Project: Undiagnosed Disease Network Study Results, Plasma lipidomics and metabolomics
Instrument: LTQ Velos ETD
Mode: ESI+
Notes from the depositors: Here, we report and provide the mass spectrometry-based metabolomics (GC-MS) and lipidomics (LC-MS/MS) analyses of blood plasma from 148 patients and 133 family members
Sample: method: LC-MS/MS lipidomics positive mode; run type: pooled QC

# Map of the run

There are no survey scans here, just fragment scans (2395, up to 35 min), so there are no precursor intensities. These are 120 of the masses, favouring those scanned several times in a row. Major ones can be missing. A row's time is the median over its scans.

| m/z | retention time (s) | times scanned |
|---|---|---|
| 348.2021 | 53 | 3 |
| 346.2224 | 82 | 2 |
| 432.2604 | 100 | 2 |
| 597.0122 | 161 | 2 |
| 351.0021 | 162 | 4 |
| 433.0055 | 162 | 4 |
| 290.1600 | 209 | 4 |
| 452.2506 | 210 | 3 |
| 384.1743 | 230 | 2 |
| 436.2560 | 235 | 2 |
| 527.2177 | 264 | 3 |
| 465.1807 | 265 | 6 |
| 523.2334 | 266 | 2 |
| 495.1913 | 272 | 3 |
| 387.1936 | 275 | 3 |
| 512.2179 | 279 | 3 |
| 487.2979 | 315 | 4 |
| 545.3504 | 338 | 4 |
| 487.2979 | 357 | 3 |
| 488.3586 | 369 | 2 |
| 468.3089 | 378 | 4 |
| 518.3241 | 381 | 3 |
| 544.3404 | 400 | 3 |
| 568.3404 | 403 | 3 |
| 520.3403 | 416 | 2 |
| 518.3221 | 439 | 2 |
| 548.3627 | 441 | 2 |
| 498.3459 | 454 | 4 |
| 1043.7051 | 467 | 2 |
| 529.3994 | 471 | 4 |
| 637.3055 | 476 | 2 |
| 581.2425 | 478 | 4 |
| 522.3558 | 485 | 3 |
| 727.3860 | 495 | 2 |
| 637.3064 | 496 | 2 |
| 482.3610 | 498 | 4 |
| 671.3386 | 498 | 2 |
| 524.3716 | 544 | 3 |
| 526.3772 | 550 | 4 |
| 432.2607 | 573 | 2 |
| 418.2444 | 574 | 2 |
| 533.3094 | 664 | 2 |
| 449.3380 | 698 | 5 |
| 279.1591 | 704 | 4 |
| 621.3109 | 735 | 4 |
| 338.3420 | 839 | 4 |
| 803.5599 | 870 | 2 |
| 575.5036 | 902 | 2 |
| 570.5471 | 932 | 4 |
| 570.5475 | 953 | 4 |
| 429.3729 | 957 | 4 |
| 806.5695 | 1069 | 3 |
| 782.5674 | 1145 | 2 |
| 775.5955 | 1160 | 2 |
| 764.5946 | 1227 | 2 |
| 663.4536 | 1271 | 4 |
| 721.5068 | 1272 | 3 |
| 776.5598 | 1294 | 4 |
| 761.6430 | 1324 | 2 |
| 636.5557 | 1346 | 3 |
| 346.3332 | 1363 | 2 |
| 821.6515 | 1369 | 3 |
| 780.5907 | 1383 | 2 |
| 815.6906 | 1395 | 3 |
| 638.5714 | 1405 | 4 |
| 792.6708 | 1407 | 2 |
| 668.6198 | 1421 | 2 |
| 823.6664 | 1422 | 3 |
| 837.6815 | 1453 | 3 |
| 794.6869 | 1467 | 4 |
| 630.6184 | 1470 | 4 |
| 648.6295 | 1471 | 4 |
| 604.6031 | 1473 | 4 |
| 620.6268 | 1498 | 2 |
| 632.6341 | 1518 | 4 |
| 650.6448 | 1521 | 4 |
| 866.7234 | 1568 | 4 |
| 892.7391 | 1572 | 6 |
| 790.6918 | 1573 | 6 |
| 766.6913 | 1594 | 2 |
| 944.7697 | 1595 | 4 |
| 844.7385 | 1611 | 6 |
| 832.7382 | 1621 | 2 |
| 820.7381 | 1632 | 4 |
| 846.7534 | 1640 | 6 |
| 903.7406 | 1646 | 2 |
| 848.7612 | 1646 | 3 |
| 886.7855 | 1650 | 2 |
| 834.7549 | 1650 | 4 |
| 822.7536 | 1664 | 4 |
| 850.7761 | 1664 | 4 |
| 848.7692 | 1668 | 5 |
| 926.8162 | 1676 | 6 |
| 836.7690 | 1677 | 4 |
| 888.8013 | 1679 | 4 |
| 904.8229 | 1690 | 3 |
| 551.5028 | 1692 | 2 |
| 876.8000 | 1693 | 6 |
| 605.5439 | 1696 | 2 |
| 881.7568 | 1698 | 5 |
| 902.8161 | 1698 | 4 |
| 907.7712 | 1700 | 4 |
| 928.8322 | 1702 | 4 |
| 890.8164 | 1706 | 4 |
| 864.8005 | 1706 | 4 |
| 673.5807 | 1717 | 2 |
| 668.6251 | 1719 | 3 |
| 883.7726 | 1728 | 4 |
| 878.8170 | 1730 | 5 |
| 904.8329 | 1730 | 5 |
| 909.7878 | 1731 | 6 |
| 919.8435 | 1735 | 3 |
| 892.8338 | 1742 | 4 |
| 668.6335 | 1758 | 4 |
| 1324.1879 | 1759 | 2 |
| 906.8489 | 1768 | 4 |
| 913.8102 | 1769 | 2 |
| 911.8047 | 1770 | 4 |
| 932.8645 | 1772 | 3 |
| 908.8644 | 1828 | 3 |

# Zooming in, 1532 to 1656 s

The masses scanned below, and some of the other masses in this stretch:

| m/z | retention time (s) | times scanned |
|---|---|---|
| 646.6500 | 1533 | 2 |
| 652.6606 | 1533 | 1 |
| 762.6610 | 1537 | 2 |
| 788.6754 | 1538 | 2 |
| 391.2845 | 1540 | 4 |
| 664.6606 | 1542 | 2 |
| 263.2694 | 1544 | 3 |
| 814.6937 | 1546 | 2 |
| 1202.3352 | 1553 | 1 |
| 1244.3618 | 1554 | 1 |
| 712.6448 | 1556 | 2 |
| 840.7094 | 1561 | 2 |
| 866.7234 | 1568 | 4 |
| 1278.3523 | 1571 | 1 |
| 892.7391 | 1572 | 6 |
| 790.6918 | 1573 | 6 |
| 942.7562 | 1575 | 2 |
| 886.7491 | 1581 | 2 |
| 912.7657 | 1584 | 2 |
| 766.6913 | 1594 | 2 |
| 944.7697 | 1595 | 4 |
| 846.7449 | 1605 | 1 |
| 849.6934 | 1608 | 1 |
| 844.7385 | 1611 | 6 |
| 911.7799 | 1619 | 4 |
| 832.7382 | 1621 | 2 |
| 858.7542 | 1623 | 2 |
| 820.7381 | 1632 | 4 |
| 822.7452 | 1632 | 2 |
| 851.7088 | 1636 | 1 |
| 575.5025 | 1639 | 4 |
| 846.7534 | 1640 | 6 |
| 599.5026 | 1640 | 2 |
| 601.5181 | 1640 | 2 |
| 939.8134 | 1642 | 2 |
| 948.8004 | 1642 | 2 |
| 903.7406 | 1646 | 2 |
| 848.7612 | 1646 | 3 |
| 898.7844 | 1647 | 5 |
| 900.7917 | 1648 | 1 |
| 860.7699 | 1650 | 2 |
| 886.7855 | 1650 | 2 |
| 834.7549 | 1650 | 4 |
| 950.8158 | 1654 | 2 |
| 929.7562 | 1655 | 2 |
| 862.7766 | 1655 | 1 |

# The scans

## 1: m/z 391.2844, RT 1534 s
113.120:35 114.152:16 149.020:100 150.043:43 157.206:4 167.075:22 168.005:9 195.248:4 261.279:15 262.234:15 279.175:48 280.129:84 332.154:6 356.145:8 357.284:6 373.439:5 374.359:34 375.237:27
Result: Best ion formula, uncertain: C24H39O4+. Some main peaks are unassigned, so the spectrum may be mixed.

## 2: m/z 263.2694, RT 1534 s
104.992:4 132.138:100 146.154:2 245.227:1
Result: Best ion formula, uncertain: C14H35N2O2+.
Peak formulas, by exact mass:
  132.138: C7H18NO+

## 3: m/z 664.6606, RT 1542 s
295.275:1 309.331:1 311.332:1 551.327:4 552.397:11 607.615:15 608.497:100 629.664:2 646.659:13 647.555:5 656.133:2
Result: The ion is C43H86NO3+. A better scan would help confirm this. Some main peaks are unassigned, so the spectrum may be mixed.

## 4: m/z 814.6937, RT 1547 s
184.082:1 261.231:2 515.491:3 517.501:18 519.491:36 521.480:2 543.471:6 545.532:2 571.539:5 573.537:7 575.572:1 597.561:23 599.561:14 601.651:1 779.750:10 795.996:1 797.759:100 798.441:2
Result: Best ion formula, uncertain: C51H92NO6+. A better scan would help confirm this. Some main peaks are unassigned, so the spectrum may be mixed.

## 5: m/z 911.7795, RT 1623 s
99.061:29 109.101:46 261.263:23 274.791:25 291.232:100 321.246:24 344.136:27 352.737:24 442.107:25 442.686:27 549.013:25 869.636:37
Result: Best ion formula, uncertain: C57H103N2O6+. Another ion of the same compound would help confirm this.

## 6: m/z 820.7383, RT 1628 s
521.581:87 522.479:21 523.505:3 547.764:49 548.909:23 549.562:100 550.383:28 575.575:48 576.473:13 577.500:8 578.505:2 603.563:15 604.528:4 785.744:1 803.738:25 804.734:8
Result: Best ion formula, uncertain: C51H98NO6+. Some main peaks are unassigned, so the spectrum may be mixed.

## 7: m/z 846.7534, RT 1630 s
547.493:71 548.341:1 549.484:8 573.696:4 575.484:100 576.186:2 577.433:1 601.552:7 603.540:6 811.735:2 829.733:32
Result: The ion is C53H100NO6+. A better scan would help confirm this.

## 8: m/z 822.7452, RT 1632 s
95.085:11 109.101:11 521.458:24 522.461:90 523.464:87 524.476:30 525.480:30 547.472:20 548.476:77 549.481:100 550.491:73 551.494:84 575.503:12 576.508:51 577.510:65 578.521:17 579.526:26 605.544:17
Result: The ion is C51H98NO6+. The selected precursor is its M+2 isotope peak.

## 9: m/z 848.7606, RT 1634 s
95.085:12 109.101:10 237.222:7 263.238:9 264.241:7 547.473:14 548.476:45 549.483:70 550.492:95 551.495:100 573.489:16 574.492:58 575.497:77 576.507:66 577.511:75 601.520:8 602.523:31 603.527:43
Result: The ion is C53H100NO6+. The selected precursor is its M+2 isotope peak.

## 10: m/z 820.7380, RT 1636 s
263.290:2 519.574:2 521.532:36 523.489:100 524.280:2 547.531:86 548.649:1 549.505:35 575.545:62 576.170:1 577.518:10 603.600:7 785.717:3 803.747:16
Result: Best ion formula, uncertain: C51H98NO6+. A better scan would help confirm this.

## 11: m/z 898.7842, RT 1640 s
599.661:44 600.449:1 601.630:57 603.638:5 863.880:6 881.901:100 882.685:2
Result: The ion is C57H104NO6+. A better scan would help confirm this.

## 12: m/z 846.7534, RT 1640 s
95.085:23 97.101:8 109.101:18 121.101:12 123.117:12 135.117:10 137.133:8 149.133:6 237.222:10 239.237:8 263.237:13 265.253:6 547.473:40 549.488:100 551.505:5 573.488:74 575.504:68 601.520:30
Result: [M+NH4]+ of TG 50:3, C53H96O6 (rule-based lipid annotation).
Peak formulas, by exact mass:
  601.520: C39H69O4+
  575.504: C37H67O4+
  573.488: C37H65O4+
  551.505: C35H67O4+
  549.488: C35H65O4+
  547.473: C35H63O4+
  265.253: C18H33O+
  263.237: C18H31O+
  239.237: C16H31O+
  237.222: C16H29O+
  149.133: C11H17+
  137.133: C10H17+
  135.117: C10H15+
  123.117: C9H15+
  121.101: C9H13+
  109.101: C8H13+
  97.101: C7H13+
  95.085: C7H11+

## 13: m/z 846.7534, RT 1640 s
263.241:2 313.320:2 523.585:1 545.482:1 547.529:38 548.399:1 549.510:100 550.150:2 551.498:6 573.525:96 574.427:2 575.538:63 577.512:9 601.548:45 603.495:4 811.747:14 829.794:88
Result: The ion is C53H100NO6+. A better scan would help confirm this.

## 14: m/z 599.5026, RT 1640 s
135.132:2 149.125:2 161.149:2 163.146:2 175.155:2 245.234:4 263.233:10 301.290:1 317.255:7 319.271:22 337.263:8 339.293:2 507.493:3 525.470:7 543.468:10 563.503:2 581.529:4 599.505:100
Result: Best ion formula, uncertain: C39H67O4+.

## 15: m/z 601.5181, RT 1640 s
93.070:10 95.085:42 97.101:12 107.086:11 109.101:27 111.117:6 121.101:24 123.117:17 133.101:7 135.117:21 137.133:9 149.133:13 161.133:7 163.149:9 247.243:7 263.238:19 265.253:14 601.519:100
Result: Likely formula C39H70O5 ([M+H-H2O]+, ion C39H69O4+).
Peak formulas, by exact mass:
  601.519: C39H69O4+ (precursor)
  265.253: C18H33O+
  263.238: C18H31O+
  247.243: C18H31+
  163.149: C12H19+
  161.133: C12H17+
  149.133: C11H17+
  137.133: C10H17+
  135.117: C10H15+
  133.101: C10H13+
  123.117: C9H15+
  121.101: C9H13+
  111.117: C8H15+
  109.101: C8H13+
  107.086: C8H11+
  97.101: C7H13+
  95.085: C7H11+
  93.070: C7H9+

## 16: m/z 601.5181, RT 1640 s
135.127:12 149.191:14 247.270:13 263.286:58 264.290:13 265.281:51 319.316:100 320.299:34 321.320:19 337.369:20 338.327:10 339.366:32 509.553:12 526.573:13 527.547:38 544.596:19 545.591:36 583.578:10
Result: Best ion formula, uncertain: C39H69O4+. A better scan would help confirm this.

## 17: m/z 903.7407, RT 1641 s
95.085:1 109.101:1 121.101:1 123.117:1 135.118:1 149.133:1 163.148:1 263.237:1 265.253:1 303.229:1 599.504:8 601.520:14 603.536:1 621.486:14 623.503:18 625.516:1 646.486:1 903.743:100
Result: Likely formula C57H100O6 ([M+Na]+, ion C57H100NaO6+). Class: Glycerolipids.
Peak formulas, by exact mass:
  903.743: C57H100NaO6+ (precursor)
  625.516: C39H70NaO4+
  603.536: C39H71O4+
  601.520: C39H69O4+
  303.229: C18H32NaO2+
  265.253: C18H33O+
  263.237: C18H31O+
  121.101: C9H13+
  109.101: C8H13+
  95.085: C7H11+

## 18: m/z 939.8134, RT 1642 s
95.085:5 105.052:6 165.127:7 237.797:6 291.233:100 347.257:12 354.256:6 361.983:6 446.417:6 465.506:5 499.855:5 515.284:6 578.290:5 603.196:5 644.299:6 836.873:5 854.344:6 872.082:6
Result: The ion is C59H107N2O6+. Another ion of the same compound would help confirm this.
Peak formulas, by exact mass:
  347.257: C22H35O3+
  291.233: C19H31O2+
  165.127: C11H17O+
  95.085: C7H11+

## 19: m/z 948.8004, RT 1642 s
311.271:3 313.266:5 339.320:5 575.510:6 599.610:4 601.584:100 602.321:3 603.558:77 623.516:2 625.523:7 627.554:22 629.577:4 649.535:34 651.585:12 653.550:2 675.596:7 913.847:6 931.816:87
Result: Best ion formula, uncertain: C61H106NO6+.

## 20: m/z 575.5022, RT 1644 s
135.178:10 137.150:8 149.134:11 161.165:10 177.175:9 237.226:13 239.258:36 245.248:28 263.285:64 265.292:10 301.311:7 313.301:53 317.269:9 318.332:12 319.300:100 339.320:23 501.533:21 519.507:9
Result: The ion is C37H67O4+. A better scan would help confirm this.

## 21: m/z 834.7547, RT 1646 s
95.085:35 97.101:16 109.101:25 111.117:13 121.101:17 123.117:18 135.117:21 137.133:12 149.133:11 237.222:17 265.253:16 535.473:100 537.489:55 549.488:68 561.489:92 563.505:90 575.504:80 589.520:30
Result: Lipid: TG 49:2 (C52H96O6, [M+NH4]+).
Peak formulas, by exact mass:
  589.520: C38H69O4+
  575.504: C37H67O4+
  563.505: C36H67O4+
  561.489: C36H65O4+
  549.488: C35H65O4+
  537.489: C34H65O4+
  535.473: C34H63O4+
  265.253: C18H33O+
  237.222: C16H29O+
  149.133: C11H17+
  137.133: C10H17+
  135.117: C10H15+
  123.117: C9H15+
  121.101: C9H13+
  111.117: C8H15+
  109.101: C8H13+
  97.101: C7H13+
  95.085: C7H11+

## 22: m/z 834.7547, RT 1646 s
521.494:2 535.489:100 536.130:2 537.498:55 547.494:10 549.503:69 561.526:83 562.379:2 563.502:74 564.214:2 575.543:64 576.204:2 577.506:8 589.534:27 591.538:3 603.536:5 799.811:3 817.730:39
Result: The ion is C52H100NO6+. Class: Glycerolipids.
Peak formulas, by exact mass:
  817.730: C52H97O6+
  603.536: C39H71O4+
  575.543: C38H71O3+
  563.502: C36H67O4+
  561.526: C37H69O3+
  547.494: C32H67O6+

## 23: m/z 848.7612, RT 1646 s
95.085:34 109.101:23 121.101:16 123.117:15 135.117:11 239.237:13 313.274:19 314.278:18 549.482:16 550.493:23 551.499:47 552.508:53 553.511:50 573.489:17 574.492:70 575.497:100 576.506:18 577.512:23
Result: The ion is C53H100NO6+. The selected precursor is its M+2 isotope peak.

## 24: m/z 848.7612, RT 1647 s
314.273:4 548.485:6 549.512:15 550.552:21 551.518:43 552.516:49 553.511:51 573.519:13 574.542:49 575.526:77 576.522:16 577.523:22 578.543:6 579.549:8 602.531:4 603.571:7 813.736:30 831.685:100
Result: Best ion formula, uncertain: C53H100NO6+. The selected precursor is its M+2 isotope peak.

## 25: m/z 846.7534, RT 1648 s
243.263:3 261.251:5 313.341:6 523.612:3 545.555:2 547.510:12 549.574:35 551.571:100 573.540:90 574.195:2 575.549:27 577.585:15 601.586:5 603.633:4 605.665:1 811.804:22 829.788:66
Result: The ion is C53H100NO6+. A better scan would help confirm this.

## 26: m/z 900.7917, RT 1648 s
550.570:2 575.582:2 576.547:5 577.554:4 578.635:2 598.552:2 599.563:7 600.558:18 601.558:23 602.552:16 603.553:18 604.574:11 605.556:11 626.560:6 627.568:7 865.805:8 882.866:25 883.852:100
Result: Best ion formula, uncertain: C57H104NO6+. The selected precursor is its M+2 isotope peak.

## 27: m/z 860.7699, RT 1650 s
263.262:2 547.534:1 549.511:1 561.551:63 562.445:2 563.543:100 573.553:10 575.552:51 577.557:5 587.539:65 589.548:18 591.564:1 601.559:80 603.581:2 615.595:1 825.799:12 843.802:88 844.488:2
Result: Best ion formula, uncertain: C54H102NO6+.

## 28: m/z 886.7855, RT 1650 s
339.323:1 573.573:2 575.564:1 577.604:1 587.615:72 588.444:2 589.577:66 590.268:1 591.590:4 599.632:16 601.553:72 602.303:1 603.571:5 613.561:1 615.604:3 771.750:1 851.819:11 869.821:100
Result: Best ion formula, uncertain: C56H104NO6+.

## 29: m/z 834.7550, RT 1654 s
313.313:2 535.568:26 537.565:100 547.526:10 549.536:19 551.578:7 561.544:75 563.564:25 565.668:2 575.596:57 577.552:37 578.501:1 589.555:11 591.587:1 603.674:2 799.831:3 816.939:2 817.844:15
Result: Best ion formula, uncertain: C52H100NO6+.

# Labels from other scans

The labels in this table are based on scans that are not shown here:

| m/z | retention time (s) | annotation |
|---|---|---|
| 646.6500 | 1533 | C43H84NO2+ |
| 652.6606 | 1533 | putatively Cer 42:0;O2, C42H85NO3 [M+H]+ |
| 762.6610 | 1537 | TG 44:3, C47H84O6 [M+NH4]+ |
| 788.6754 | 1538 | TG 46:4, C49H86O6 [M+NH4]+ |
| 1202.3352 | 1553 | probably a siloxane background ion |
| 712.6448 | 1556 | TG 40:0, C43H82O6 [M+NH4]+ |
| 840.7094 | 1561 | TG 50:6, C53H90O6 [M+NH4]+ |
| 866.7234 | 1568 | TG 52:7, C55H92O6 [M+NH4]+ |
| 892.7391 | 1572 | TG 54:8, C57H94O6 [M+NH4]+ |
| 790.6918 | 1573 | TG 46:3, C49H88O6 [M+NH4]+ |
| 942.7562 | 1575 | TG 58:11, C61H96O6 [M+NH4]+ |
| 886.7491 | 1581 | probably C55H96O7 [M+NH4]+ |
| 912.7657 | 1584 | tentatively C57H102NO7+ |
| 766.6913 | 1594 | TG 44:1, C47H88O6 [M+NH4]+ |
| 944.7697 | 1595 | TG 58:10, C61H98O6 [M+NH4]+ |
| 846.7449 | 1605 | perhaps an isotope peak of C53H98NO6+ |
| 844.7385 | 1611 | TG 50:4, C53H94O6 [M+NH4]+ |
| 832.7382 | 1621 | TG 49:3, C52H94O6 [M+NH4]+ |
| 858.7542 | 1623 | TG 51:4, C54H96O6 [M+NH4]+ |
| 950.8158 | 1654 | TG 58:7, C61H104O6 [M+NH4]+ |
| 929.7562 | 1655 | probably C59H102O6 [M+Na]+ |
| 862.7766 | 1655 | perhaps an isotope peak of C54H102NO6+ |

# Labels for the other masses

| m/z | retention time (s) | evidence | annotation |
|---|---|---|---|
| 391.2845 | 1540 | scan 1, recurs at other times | tentatively C24H39O4+ (the spectrum may be mixed) (perhaps background, or a peak's tail) |
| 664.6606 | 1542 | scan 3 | probably C43H86NO3+ (the spectrum may be mixed) |
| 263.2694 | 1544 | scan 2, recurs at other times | tentatively C14H35N2O2+ (perhaps background, or a peak's tail) |
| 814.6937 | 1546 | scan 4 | tentatively C51H92NO6+ (the spectrum may be mixed) |
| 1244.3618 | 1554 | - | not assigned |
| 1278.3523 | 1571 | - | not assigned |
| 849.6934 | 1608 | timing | probably [M+Na]+ of the molecule that gives 844.7385 (TG 50:4) |
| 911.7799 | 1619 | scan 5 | tentatively C57H103N2O6+ |
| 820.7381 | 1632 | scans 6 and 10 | tentatively C51H98NO6+ (the spectrum may be mixed) |
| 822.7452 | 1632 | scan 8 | perhaps an isotope peak of C51H98NO6+ |
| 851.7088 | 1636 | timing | probably [M+Na]+ of the molecule that gives 846.7534 (TG 50:3) |
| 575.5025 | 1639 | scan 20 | probably C37H67O4+ |
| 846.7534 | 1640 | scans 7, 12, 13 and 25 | TG 50:3, C53H96O6 [M+NH4]+ |
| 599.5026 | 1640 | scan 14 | tentatively C39H67O4+ |
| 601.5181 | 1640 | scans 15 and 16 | probably C39H70O5 [M+H-H2O]+ |
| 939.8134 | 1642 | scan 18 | probably C59H107N2O6+ |
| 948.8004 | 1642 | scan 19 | tentatively C61H106NO6+ |
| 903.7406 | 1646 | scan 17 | probably C57H100O6 [M+Na]+ |
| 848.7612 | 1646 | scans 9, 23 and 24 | perhaps an isotope peak of C53H100NO6+ |
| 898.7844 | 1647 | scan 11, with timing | probably [M+NH4]+ of the molecule that gives 903.7406 (C57H100O6) |
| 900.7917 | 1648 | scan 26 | perhaps an isotope peak of C57H104NO6+ |
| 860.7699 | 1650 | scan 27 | tentatively C54H102NO6+ |
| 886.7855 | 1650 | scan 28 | tentatively C56H104NO6+ |
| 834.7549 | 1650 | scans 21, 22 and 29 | TG 49:2, C52H96O6 [M+NH4]+ |

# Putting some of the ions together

- At 1611 s, 2 masses probably come from one molecule, TG 50:4 (C53H94O6): 844.7385 [M+NH4]+ and 849.6934 [M+Na]+.
- At 1640 s, 2 masses probably come from one molecule, TG 50:3 (C53H96O6): 846.7534 [M+NH4]+ and 851.7088 [M+Na]+.
- At 1646 s, 2 masses probably come from one molecule, C57H100O6: 903.7406 [M+Na]+ and 898.7844 [M+NH4]+.